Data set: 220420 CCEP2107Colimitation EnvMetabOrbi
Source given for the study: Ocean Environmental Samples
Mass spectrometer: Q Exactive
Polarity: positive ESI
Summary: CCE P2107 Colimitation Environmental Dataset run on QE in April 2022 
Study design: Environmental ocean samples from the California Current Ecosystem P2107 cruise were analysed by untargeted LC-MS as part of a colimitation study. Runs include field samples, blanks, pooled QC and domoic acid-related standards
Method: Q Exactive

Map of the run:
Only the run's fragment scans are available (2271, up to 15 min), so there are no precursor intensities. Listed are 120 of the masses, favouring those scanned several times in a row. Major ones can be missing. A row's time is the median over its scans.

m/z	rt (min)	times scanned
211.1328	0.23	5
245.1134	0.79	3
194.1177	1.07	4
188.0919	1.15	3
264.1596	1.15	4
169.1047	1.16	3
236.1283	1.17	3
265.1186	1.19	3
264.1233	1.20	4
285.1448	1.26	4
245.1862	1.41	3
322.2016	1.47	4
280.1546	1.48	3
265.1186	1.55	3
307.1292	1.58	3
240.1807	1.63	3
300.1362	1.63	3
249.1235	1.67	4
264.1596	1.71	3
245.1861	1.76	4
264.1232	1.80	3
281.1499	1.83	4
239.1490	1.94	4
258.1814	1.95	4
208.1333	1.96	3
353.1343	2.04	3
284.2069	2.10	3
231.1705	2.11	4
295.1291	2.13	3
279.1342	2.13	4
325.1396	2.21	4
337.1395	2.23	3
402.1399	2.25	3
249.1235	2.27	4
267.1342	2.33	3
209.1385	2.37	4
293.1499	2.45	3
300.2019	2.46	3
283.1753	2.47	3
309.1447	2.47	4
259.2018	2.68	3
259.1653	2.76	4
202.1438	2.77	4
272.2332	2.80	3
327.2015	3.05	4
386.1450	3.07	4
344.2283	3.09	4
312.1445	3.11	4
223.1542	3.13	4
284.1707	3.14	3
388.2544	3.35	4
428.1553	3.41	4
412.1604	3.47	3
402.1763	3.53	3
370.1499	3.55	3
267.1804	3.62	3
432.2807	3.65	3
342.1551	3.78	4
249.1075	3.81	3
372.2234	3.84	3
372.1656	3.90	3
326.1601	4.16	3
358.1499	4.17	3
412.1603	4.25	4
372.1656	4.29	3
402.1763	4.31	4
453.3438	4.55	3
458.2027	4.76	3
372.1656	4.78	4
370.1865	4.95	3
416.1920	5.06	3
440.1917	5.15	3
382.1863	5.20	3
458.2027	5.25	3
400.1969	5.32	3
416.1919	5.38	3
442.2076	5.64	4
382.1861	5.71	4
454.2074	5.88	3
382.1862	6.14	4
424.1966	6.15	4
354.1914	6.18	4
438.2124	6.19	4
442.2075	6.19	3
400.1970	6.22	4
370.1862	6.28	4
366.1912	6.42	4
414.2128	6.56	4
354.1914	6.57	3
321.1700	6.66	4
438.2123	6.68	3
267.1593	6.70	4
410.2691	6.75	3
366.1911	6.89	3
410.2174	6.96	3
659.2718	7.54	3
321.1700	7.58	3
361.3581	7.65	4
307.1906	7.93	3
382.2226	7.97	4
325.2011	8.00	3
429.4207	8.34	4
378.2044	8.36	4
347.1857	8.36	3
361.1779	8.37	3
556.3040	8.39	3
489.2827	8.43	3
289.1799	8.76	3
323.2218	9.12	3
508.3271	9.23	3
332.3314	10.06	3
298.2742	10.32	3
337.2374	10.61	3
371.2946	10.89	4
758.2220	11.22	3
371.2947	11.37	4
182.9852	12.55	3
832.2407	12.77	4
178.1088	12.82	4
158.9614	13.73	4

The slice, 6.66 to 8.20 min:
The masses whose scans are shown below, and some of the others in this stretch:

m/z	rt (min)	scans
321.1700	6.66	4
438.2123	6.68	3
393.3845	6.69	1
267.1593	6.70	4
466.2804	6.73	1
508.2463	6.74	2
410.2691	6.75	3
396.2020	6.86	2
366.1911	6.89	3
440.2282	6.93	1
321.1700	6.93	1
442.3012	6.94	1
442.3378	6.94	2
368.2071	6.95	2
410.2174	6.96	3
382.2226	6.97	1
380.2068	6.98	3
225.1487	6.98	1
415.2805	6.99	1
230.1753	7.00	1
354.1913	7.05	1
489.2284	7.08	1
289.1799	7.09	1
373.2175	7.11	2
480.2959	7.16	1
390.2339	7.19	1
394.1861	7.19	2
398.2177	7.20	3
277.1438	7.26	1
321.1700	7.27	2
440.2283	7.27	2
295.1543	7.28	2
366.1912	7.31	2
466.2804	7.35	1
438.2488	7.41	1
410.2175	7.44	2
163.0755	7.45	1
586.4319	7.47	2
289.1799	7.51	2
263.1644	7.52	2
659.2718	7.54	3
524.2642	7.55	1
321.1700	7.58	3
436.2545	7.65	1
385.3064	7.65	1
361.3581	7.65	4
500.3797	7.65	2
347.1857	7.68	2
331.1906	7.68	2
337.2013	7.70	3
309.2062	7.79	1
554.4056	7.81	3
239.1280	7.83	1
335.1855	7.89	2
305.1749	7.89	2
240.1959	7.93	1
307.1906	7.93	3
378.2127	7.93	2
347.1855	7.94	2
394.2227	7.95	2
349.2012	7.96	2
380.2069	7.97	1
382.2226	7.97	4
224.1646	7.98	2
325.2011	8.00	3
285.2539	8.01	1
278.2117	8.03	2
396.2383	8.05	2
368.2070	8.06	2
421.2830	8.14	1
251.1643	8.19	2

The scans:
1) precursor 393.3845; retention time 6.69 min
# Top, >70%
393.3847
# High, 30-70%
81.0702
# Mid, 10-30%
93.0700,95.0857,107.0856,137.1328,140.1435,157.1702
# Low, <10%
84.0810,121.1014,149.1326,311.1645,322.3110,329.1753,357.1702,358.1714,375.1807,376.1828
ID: Likely formula C25H48N2O ([M+H]+, ion C25H49N2O+). Estimated probability 0.83. Likely class: Prenol lipids.
Peak formulas, by exact mass: 81.0702 C6H9+; 84.0810 C5H10N+; 93.0700 C7H9+; 95.0857 C7H11+; 107.0856 C8H11+; 121.1014 C9H13+; 137.1328 C10H17+; 140.1435 C9H18N+; 149.1326 C11H17+; 157.1702 C9H21N2+; 322.3110 C21H40NO+ (C4H9N lost); 393.3847 precursor

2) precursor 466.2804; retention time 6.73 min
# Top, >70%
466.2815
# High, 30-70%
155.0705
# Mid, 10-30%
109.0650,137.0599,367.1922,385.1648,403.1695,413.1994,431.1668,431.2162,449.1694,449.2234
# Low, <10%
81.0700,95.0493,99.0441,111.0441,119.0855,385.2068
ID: Tentative composition C25H40NO7+. Estimated probability 0.78.
Peak formulas, by exact mass: 81.0700 C6H9+; 95.0493 C6H7O+; 99.0441 C5H7O2+; 109.0650 C7H9O+; 111.0441 C6H7O2+; 119.0855 C9H11+; 137.0599 C8H9O2+; 155.0705 C8H11O3+; 466.2815 precursor
Candidates for C25H36O7 [M+NH4]+, with the chance of each: COc1cc(C(=O)OC2CC(C)=CCCC3(C)OC3C(O)C2C(C)C)cc(OC)c1OC: 0.29; COc1cc(C(=O)OC2C=C(C)CCC3OC3(C)CC(O)C2C(C)C)cc(OC)c1OC: 0.12; COc1cc(C(=O)OC2CC3(C)OC3CCC(C)=CC(O)C2C(C)C)cc(OC)c1OC: 0.05; something else: 0.54

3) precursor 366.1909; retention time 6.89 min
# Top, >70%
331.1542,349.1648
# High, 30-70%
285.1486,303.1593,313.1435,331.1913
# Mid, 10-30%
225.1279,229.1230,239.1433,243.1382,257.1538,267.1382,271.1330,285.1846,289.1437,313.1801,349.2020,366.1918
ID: Likely formula C19H24O6 ([M+NH4]+, ion C19H28NO6+). Estimated probability 0.98.
Peak formulas, by exact mass: 225.1279 C16H17O+; 229.1230 C15H17O2+; 239.1433 C17H19O+; 243.1382 C16H19O2+; 257.1538 C17H21O2+; 267.1382 C18H19O2+; 271.1330 C17H19O3+; 285.1486 C18H21O3+; 289.1437 C17H21O4+ (C2H7NO2 lost); 303.1593 C18H23O4+ (CH5NO2 lost); 313.1435 C19H21O4+ (2 H2O + NH3 lost); 331.1542 C19H23O5+ (H2O + NH3 lost); 349.1648 C19H25O6+ (NH3 lost); 366.1918 precursor

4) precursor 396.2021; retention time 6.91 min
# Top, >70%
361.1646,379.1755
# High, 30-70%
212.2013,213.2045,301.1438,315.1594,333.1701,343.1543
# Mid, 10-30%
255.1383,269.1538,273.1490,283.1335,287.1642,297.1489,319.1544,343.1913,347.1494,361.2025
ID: Composition C20H30NO7+; not identified further. Estimated probability 0.99.
Peak formulas, by exact mass: 212.2013 C13H26NO+; 255.1383 C17H19O2+; 269.1538 C18H21O2+; 273.1490 C17H21O3+; 283.1335 C18H19O3+; 287.1642 C18H23O3+; 297.1489 C19H21O3+; 301.1438 C18H21O4+; 315.1594 C19H23O4+; 319.1544 C18H23O5+ (C2H7NO2 lost); 333.1701 C19H25O5+ (CH5NO2 lost); 343.1543 C20H23O5+ (2 H2O + NH3 lost); 347.1494 C19H23O6+; 361.1646 C20H25O6+ (H2O + NH3 lost); 379.1755 C20H27O7+ (NH3 lost)

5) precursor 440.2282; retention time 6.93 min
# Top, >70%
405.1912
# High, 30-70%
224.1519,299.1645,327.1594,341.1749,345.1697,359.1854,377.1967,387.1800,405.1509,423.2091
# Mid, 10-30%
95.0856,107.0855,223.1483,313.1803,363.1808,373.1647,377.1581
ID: Likely formula C22H30O8 ([M+NH4]+, ion C22H34NO8+). Estimated probability 0.96.
Peak formulas, by exact mass: 95.0856 C7H11+; 107.0855 C8H11+; 223.1483 C17H19+; 299.1645 C19H23O3+; 313.1803 C20H25O3+; 327.1594 C20H23O4+; 341.1749 C21H25O4+; 345.1697 C20H25O5+; 359.1854 C21H27O5+; 363.1808 C20H27O6+ (C2H7NO2 lost); 373.1647 C21H25O6+; 377.1967 C21H29O6+ (CH5NO2 lost); 387.1800 C22H27O6+ (2 H2O + NH3 lost); 405.1912 C22H29O7+ (H2O + NH3 lost)

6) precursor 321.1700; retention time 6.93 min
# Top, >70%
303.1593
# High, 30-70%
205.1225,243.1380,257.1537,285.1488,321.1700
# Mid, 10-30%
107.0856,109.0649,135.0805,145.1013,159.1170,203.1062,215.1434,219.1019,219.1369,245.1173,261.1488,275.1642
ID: Composition C18H25O5+; not identified further. Estimated probability 1.00.
Peak formulas, by exact mass: 107.0856 C8H11+; 109.0649 C7H9O+; 135.0805 C9H11O+; 145.1013 C11H13+; 159.1170 C12H15+; 203.1062 C13H15O2+; 205.1225 C13H17O2+; 215.1434 C15H19O+; 219.1019 C13H15O3+; 243.1380 C16H19O2+ (C2H6O3 lost); 245.1173 C15H17O3+ (C3H8O2 lost); 257.1537 C17H21O2+ (CH2O2 + H2O lost); 261.1488 C16H21O3+ (C2H4O2 lost); 275.1642 C17H23O3+ (CH2O2 lost); 285.1488 C18H21O3+ (2 H2O lost); 303.1593 C18H23O4+ (H2O lost); 321.1700 precursor

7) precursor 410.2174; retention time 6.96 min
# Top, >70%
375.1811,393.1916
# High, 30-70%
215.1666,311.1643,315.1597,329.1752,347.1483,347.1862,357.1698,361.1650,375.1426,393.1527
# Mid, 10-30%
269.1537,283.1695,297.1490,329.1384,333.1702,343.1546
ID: Composition C21H32NO7+; not identified further. Estimated probability 1.00.
Peak formulas, by exact mass: 215.1666 C15H21N+•; 269.1537 C18H21O2+; 283.1695 C19H23O2+; 297.1490 C19H21O3+; 311.1643 C20H23O3+; 315.1597 C19H23O4+; 329.1384 C19H21O5+; 329.1752 C20H25O4+; 333.1702 C19H25O5+ (C2H7NO2 lost); 343.1546 C20H23O5+; 347.1483 C19H23O6+; 347.1862 C20H27O5+ (CH5NO2 lost); 357.1698 C21H25O5+ (2 H2O + NH3 lost); 361.1650 C20H25O6+; 375.1811 C21H27O6+ (H2O + NH3 lost); 393.1916 C21H29O7+ (NH3 lost)

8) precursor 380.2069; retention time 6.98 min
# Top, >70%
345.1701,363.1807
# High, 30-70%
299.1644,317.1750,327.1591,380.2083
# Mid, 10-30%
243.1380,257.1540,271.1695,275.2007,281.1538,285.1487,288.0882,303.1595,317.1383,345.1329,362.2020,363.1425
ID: Likely formula C20H26O6 ([M+NH4]+, ion C20H30NO6+). Estimated probability 0.98.
Peak formulas, by exact mass: 243.1380 C16H19O2+; 257.1540 C17H21O2+; 271.1695 C18H23O2+; 275.2007 C18H27O2+; 281.1538 C19H21O2+; 285.1487 C18H21O3+; 299.1644 C19H23O3+; 303.1595 C18H23O4+ (C2H7NO2 lost); 317.1383 C18H21O5+; 317.1750 C19H25O4+ (CH5NO2 lost); 327.1591 C20H23O4+ (2 H2O + NH3 lost); 345.1701 C20H25O5+ (H2O + NH3 lost); 363.1807 C20H27O6+ (NH3 lost); 380.2083 precursor

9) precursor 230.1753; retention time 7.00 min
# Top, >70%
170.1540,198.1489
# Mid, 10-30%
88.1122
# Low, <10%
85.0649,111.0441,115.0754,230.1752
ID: Likely formula C12H23NO3 ([M+H]+, ion C12H24NO3+). Estimated probability 1.00. Likely class: Fatty Acyls.
Peak formulas, by exact mass: 85.0649 C5H9O+; 88.1122 C5H14N+; 111.0441 C6H7O2+; 170.1540 C10H20NO+ (C2H4O2 lost); 198.1489 C11H20NO2+ (CH4O lost); 230.1752 precursor

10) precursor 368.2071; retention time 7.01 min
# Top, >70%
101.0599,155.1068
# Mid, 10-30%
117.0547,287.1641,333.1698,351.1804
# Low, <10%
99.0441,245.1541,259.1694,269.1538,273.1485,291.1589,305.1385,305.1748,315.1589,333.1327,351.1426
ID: Likely formula C19H26O6 ([M+NH4]+, ion C19H30NO6+). Estimated probability 0.91.
Peak formulas, by exact mass: 99.0441 C5H7O2+; 101.0599 C5H9O2+; 117.0547 C5H9O3+; 155.1068 C9H15O2+; 287.1641 C18H23O3+; 305.1385 C17H21O5+; 305.1748 C18H25O4+ (CH5NO2 lost); 315.1589 C19H23O4+ (2 H2O + NH3 lost); 333.1698 C19H25O5+ (H2O + NH3 lost); 351.1804 C19H27O6+ (NH3 lost)

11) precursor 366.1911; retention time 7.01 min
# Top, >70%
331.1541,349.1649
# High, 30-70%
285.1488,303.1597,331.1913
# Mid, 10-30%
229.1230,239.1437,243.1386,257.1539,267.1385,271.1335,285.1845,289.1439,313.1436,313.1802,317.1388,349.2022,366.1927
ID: Likely formula C19H24O6 ([M+NH4]+, ion C19H28NO6+). Estimated probability 0.98.
Peak formulas, by exact mass: 229.1230 C15H17O2+; 239.1437 C17H19O+; 243.1386 C16H19O2+; 257.1539 C17H21O2+; 267.1385 C18H19O2+; 271.1335 C17H19O3+; 285.1488 C18H21O3+; 289.1439 C17H21O4+ (C2H7NO2 lost); 303.1597 C18H23O4+ (CH5NO2 lost); 313.1436 C19H21O4+ (2 H2O + NH3 lost); 317.1388 C18H21O5+; 331.1541 C19H23O5+ (H2O + NH3 lost); 349.1649 C19H25O6+ (NH3 lost); 366.1927 precursor

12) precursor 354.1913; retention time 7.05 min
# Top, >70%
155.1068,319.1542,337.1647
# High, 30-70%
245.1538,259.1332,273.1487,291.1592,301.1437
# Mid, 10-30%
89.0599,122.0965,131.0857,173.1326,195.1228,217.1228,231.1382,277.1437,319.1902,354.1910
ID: Likely formula C18H24O6 ([M+NH4]+, ion C18H28NO6+). Estimated probability 0.99.
Peak formulas, by exact mass: 89.0599 C4H9O2+; 131.0857 C10H11+; 155.1068 C9H15O2+; 173.1326 C13H17+; 195.1228 C8H19O5+; 217.1228 C14H17O2+; 231.1382 C15H19O2+; 245.1538 C16H21O2+; 259.1332 C16H19O3+; 273.1487 C17H21O3+; 277.1437 C16H21O4+ (C2H7NO2 lost); 291.1592 C17H23O4+ (CH5NO2 lost); 301.1437 C18H21O4+ (2 H2O + NH3 lost); 319.1542 C18H23O5+ (H2O + NH3 lost); 337.1647 C18H25O6+ (NH3 lost); 354.1910 precursor

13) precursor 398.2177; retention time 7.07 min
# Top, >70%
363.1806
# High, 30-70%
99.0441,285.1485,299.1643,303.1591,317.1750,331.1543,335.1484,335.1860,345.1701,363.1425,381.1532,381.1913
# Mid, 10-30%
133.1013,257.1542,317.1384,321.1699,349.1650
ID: Likely formula C20H28O7 ([M+NH4]+, ion C20H32NO7+). Estimated probability 0.98.
Peak formulas, by exact mass: 99.0441 C5H7O2+; 133.1013 C10H13+; 257.1542 C17H21O2+; 285.1485 C18H21O3+; 299.1643 C19H23O3+; 303.1591 C18H23O4+; 317.1384 C18H21O5+; 317.1750 C19H25O4+; 321.1699 C18H25O5+ (C2H7NO2 lost); 331.1543 C19H23O5+; 335.1484 C18H23O6+; 335.1860 C19H27O5+ (CH5NO2 lost); 345.1701 C20H25O5+ (2 H2O + NH3 lost); 349.1650 C19H25O6+; 363.1806 C20H27O6+ (H2O + NH3 lost); 381.1913 C20H29O7+ (NH3 lost)

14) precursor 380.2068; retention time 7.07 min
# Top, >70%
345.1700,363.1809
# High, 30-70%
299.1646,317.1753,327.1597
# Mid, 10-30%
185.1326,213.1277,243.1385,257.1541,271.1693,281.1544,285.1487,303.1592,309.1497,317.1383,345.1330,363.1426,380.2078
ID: Likely formula C20H26O6 ([M+NH4]+, ion C20H30NO6+). Estimated probability 0.98.
Peak formulas, by exact mass: 185.1326 C14H17+; 213.1277 C15H17O+; 243.1385 C16H19O2+; 257.1541 C17H21O2+; 271.1693 C18H23O2+; 281.1544 C19H21O2+; 285.1487 C18H21O3+; 299.1646 C19H23O3+; 303.1592 C18H23O4+ (C2H7NO2 lost); 309.1497 C20H21O3+; 317.1383 C18H21O5+; 317.1753 C19H25O4+ (CH5NO2 lost); 327.1597 C20H23O4+ (2 H2O + NH3 lost); 345.1700 C20H25O5+ (H2O + NH3 lost); 363.1809 C20H27O6+ (NH3 lost); 380.2078 precursor

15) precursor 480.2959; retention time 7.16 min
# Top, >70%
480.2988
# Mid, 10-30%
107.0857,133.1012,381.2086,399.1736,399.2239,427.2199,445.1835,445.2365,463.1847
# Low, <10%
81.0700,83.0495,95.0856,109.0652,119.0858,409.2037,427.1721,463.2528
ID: Composition C26H42NO7+; not identified further. A better scan would help confirm this. Estimated probability 0.98.
Peak formulas, by exact mass: 81.0700 C6H9+; 83.0495 C5H7O+; 95.0856 C7H11+; 107.0857 C8H11+; 109.0652 C7H9O+; 119.0858 C9H11+; 133.1012 C10H13+; 480.2988 precursor

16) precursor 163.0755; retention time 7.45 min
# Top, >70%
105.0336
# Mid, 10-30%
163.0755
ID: Likely formula C10H10O2 ([M+H]+, ion C10H11O2+). Estimated probability 0.90.
Peak formulas, by exact mass: 105.0336 C7H5O+ (C3H6O lost); 163.0755 precursor
Candidates for C10H10O2 [M+H]+, with the chance of each: Allyl benzoate, C=CCOC(=O)c1ccccc1: 0.13; Benzoylacetone, CC(=O)CC(=O)c1ccccc1: 0.13; 1-(7-methoxycyclohepta-1,3,4,6-tetraen-1-yl)ethanone, COC1=CC=C=CC=C1C(C)=O: 0.08; something else: 0.66

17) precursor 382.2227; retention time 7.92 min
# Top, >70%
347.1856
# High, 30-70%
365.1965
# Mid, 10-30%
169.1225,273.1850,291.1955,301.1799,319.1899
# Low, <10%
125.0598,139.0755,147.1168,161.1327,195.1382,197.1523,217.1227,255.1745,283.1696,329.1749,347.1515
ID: Likely formula C20H28O6 ([M+NH4]+, ion C20H32NO6+). Estimated probability 0.98.
Peak formulas, by exact mass: 125.0598 C7H9O2+; 139.0755 C8H11O2+; 147.1168 C11H15+; 161.1327 C12H17+; 169.1225 C10H17O2+; 195.1382 C12H19O2+; 217.1227 C14H17O2+; 255.1745 C18H23O+; 273.1850 C18H25O2+; 283.1696 C19H23O2+; 291.1955 C18H27O3+ (C2H5NO3 lost); 301.1799 C19H25O3+; 319.1899 C19H27O4+ (CH5NO2 lost); 329.1749 C20H25O4+ (2 H2O + NH3 lost); 347.1856 C20H27O5+ (H2O + NH3 lost); 365.1965 C20H29O6+ (NH3 lost)

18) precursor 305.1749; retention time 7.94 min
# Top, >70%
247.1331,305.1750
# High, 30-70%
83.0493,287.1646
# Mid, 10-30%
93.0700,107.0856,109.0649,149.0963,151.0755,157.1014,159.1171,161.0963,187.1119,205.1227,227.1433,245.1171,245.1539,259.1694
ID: Composition C18H25O4+; not identified further. Estimated probability 1.00.
Peak formulas, by exact mass: 83.0493 C5H7O+; 93.0700 C7H9+; 107.0856 C8H11+; 109.0649 C7H9O+; 149.0963 C10H13O+; 151.0755 C9H11O2+; 157.1014 C12H13+; 159.1171 C12H15+; 161.0963 C11H13O+; 187.1119 C13H15O+; 205.1227 C13H17O2+; 227.1433 C16H19O+ (C2H6O3 lost); 245.1171 C15H17O3+ (C3H8O lost); 245.1539 C16H21O2+ (C2H4O2 lost); 247.1331 C15H19O3+ (C3H6O lost); 259.1694 C17H23O2+ (CH2O2 lost); 287.1646 C18H23O3+ (H2O lost); 305.1750 precursor

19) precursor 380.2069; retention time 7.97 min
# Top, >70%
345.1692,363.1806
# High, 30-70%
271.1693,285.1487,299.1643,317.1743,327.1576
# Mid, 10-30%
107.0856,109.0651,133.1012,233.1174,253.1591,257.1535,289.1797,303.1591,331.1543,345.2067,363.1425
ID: Likely formula C20H26O6 ([M+NH4]+, ion C20H30NO6+). Estimated probability 0.95.
Peak formulas, by exact mass: 107.0856 C8H11+; 109.0651 C7H9O+; 133.1012 C10H13+; 233.1174 C14H17O3+; 253.1591 C18H21O+; 257.1535 C17H21O2+; 271.1693 C18H23O2+; 285.1487 C18H21O3+; 289.1797 C18H25O3+ (C2H5NO3 lost); 299.1643 C19H23O3+; 303.1591 C18H23O4+ (C2H7NO2 lost); 317.1743 C19H25O4+ (CH5NO2 lost); 331.1543 C19H23O5+; 345.1692 C20H25O5+ (H2O + NH3 lost); 363.1806 C20H27O6+ (NH3 lost)

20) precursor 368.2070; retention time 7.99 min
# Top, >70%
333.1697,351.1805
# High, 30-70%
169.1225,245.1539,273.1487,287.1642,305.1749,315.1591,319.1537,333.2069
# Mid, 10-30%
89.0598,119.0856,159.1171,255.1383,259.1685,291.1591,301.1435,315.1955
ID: Likely formula C19H26O6 ([M+NH4]+, ion C19H30NO6+). Estimated probability 0.97.
Peak formulas, by exact mass: 89.0598 C4H9O2+; 119.0856 C9H11+; 159.1171 C12H15+; 169.1225 C10H17O2+; 245.1539 C16H21O2+; 255.1383 C17H19O2+; 273.1487 C17H21O3+; 287.1642 C18H23O3+; 291.1591 C17H23O4+ (C2H7NO2 lost); 301.1435 C18H21O4+; 305.1749 C18H25O4+ (CH5NO2 lost); 315.1591 C19H23O4+ (2 H2O + NH3 lost); 319.1537 C18H23O5+; 333.1697 C19H25O5+ (H2O + NH3 lost); 351.1805 C19H27O6+ (NH3 lost)

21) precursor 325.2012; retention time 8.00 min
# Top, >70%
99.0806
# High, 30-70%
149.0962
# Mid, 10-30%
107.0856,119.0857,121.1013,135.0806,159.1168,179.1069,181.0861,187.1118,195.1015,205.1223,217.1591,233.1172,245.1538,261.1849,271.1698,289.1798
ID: Composition C18H29O5+; not identified further. Estimated probability 1.00.
Peak formulas, by exact mass: 99.0806 C6H11O+; 107.0856 C8H11+; 119.0857 C9H11+; 121.1013 C9H13+; 135.0806 C9H11O+; 149.0962 C10H13O+; 159.1168 C12H15+; 179.1069 C11H15O2+; 181.0861 C10H13O3+; 195.1015 C11H15O3+; 205.1223 C13H17O2+; 217.1591 C15H21O+; 245.1538 C16H21O2+; 261.1849 C17H25O2+ (CH2O2 + H2O lost); 271.1698 C18H23O2+ (3 H2O lost); 289.1798 C18H25O3+ (2 H2O lost)

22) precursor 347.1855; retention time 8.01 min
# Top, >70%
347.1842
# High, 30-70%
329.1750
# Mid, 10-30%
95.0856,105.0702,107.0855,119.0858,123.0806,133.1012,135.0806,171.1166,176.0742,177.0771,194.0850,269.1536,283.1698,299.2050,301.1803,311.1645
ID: Composition C20H27O5+; not identified further. Estimated probability 1.00.
Peak formulas, by exact mass: 95.0856 C7H11+; 105.0702 C8H9+; 107.0855 C8H11+; 119.0858 C9H11+; 123.0806 C8H11O+; 133.1012 C10H13+; 135.0806 C9H11O+; 171.1166 C13H15+; 269.1536 C18H21O2+ (C2H6O3 lost); 283.1698 C19H23O2+ (CH2O2 + H2O lost); 301.1803 C19H25O3+ (CH2O2 lost); 311.1645 C20H23O3+ (2 H2O lost); 329.1750 C20H25O4+ (H2O lost); 347.1842 precursor

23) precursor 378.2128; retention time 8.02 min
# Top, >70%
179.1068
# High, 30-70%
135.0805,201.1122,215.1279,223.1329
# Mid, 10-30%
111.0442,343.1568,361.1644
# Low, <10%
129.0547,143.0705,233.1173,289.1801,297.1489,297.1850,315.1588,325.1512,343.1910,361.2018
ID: Likely formula C17H28O8 ([M+NH4]+, ion C17H32NO8+). Estimated probability 0.93.
Peak formulas, by exact mass: 111.0442 C6H7O2+; 129.0547 C6H9O3+; 135.0805 C9H11O+; 143.0705 C7H11O3+; 179.1068 C11H15O2+; 201.1122 C10H17O4+; 215.1279 C11H19O4+; 233.1173 C14H17O3+

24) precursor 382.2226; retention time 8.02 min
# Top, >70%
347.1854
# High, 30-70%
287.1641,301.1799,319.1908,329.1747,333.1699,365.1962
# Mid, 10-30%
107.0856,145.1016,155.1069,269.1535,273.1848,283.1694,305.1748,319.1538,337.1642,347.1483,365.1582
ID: Likely formula C20H28O6 ([M+NH4]+, ion C20H32NO6+). Estimated probability 0.97.
Peak formulas, by exact mass: 107.0856 C8H11+; 145.1016 C11H13+; 155.1069 C9H15O2+; 269.1535 C18H21O2+; 273.1848 C18H25O2+; 283.1694 C19H23O2+; 287.1641 C18H23O3+; 301.1799 C19H25O3+; 305.1748 C18H25O4+ (C2H7NO2 lost); 319.1538 C18H23O5+; 319.1908 C19H27O4+ (CH5NO2 lost); 329.1747 C20H25O4+ (2 H2O + NH3 lost); 333.1699 C19H25O5+; 337.1642 C18H25O6+ (C2H7N lost); 347.1854 C20H27O5+ (H2O + NH3 lost); 365.1962 C20H29O6+ (NH3 lost)

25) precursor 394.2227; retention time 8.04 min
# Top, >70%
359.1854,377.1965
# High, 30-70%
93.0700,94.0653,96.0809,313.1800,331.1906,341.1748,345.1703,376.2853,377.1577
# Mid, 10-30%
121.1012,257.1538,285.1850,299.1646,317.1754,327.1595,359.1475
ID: Composition C21H32NO6+; not identified further. Estimated probability 0.99.
Peak formulas, by exact mass: 93.0700 C7H9+; 121.1012 C9H13+; 257.1538 C17H21O2+; 285.1850 C19H25O2+; 299.1646 C19H23O3+; 313.1800 C20H25O3+; 317.1754 C19H25O4+ (C2H7NO2 lost); 327.1595 C20H23O4+; 331.1906 C20H27O4+ (CH5NO2 lost); 341.1748 C21H25O4+ (2 H2O + NH3 lost); 345.1703 C20H25O5+; 359.1854 C21H27O5+ (H2O + NH3 lost); 377.1965 C21H29O6+ (NH3 lost)

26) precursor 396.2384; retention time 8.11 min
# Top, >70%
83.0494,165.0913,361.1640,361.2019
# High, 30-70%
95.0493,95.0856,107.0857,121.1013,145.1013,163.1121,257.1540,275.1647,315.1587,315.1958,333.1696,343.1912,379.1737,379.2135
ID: Likely formula C21H30O6 ([M+NH4]+, ion C21H34NO6+). Estimated probability 0.91.
Peak formulas, by exact mass: 83.0494 C5H7O+; 95.0493 C6H7O+; 95.0856 C7H11+; 107.0857 C8H11+; 121.1013 C9H13+; 145.1013 C11H13+; 163.1121 C11H15O+; 165.0913 C10H13O2+; 275.1647 C17H23O3+; 315.1587 C19H23O4+; 315.1958 C20H27O3+; 333.1696 C19H25O5+; 343.1912 C21H27O4+ (2 H2O + NH3 lost); 361.2019 C21H29O5+ (H2O + NH3 lost)

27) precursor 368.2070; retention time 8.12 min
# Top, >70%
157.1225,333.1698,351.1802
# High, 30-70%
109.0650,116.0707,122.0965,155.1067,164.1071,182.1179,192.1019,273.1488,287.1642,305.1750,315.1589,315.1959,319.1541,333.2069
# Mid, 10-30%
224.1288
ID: Composition C19H30NO6+; not identified further. Estimated probability 1.00.
Peak formulas, by exact mass: 109.0650 C7H9O+; 155.1067 C9H15O2+; 157.1225 C9H17O2+; 164.1071 C10H14NO+; 182.1179 C10H16NO2+; 192.1019 C11H14NO2+; 224.1288 C12H18NO3+; 273.1488 C17H21O3+; 287.1642 C18H23O3+; 305.1750 C18H25O4+ (CH5NO2 lost); 315.1589 C19H23O4+ (2 H2O + NH3 lost); 319.1541 C18H23O5+; 333.1698 C19H25O5+ (H2O + NH3 lost); 351.1802 C19H27O6+ (NH3 lost)

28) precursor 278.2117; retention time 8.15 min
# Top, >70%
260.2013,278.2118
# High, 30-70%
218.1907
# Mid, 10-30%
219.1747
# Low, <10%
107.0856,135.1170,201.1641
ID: Composition C17H28NO2+; not identified further. Estimated probability 1.00.
Peak formulas, by exact mass: 201.1641 C15H21+ (C2H7NO2 lost); 218.1907 C15H24N+ (C2H4O2 lost); 219.1747 C15H23O+ (C2H5NO lost); 260.2013 C17H26NO+ (H2O lost); 278.2118 precursor

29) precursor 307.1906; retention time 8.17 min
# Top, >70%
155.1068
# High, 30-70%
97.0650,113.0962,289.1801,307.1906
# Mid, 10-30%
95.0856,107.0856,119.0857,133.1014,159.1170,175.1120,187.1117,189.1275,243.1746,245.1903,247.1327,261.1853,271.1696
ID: Composition C18H27O4+; not identified further. Estimated probability 1.00.
Peak formulas, by exact mass: 95.0856 C7H11+; 97.0650 C6H9O+; 107.0856 C8H11+; 113.0962 C7H13O+; 119.0857 C9H11+; 133.1014 C10H13+; 155.1068 C9H15O2+; 159.1170 C12H15+; 175.1120 C12H15O+; 187.1117 C13H15O+; 189.1275 C13H17O+; 243.1746 C17H23O+ (CH2O2 + H2O lost); 245.1903 C17H25O+ (CH2O3 lost); 247.1327 C15H19O3+ (C3H8O lost); 261.1853 C17H25O2+ (CH2O2 lost); 271.1696 C18H23O2+ (2 H2O lost); 289.1801 C18H25O3+ (H2O lost); 307.1906 precursor

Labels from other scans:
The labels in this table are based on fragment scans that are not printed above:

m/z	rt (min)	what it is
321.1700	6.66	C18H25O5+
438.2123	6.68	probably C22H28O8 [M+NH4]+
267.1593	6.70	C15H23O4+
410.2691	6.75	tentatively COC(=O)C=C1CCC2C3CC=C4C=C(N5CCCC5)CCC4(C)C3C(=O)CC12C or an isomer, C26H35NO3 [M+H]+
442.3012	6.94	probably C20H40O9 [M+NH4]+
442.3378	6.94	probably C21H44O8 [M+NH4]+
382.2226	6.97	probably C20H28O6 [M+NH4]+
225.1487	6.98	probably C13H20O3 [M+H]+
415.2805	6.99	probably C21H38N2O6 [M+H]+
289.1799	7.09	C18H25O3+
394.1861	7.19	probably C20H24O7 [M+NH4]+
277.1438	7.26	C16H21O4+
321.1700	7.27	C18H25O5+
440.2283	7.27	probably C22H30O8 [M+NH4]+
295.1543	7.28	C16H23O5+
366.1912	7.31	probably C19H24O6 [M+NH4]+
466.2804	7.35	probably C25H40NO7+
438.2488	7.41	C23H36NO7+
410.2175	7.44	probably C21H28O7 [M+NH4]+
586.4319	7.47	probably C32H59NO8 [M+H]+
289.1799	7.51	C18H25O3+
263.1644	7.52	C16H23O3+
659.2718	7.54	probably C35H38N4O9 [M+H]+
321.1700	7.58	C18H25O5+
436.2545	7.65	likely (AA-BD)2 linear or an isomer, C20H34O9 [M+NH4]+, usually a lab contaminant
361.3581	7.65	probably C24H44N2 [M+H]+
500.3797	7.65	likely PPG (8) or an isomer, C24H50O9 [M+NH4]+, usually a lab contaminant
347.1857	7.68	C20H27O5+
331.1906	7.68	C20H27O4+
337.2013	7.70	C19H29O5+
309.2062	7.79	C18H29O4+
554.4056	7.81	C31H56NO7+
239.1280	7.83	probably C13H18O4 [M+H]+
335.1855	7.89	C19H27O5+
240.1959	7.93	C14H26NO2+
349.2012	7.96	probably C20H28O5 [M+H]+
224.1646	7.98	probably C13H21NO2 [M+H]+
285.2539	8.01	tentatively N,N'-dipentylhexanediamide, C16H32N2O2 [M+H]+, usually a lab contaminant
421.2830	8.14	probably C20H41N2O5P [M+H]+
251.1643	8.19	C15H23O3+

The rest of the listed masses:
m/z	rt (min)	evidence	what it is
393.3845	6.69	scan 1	probably C25H48N2O [M+H]+
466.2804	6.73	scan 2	tentatively C25H40NO7+
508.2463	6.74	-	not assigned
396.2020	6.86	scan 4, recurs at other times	C20H30NO7+ (perhaps background, or a peak's tail)
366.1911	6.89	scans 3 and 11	probably C19H24O6 [M+NH4]+
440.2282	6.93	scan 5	probably C22H30O8 [M+NH4]+
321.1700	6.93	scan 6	C18H25O5+
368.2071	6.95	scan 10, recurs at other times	probably C19H26O6 [M+NH4]+ (perhaps background, or a peak's tail)
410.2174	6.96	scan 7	C21H32NO7+
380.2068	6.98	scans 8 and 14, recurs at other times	probably C20H26O6 [M+NH4]+ (perhaps background, or a peak's tail)
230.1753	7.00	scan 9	probably C12H23NO3 [M+H]+
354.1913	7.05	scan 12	probably C18H24O6 [M+NH4]+
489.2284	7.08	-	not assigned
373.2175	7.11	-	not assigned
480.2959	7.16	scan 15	probably C26H42NO7+
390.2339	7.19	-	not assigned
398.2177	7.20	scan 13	probably C20H28O7 [M+NH4]+
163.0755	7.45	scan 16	probably C10H10O2 [M+H]+
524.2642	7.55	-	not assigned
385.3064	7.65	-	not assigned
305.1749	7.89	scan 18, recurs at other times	C18H25O4+ (perhaps background, or a peak's tail)
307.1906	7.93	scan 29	C18H27O4+
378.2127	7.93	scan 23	probably C17H28O8 [M+NH4]+
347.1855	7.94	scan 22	C20H27O5+
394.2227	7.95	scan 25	C21H32NO6+
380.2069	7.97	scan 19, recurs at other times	probably C20H26O6 [M+NH4]+ (perhaps background, or a peak's tail)
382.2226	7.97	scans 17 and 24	probably C20H28O6 [M+NH4]+
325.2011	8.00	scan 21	C18H29O5+
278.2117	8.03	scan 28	C17H28NO2+
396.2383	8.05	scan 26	probably C21H30O6 [M+NH4]+
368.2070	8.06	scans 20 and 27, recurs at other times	probably C19H26O6 [M+NH4]+ (perhaps background, or a peak's tail)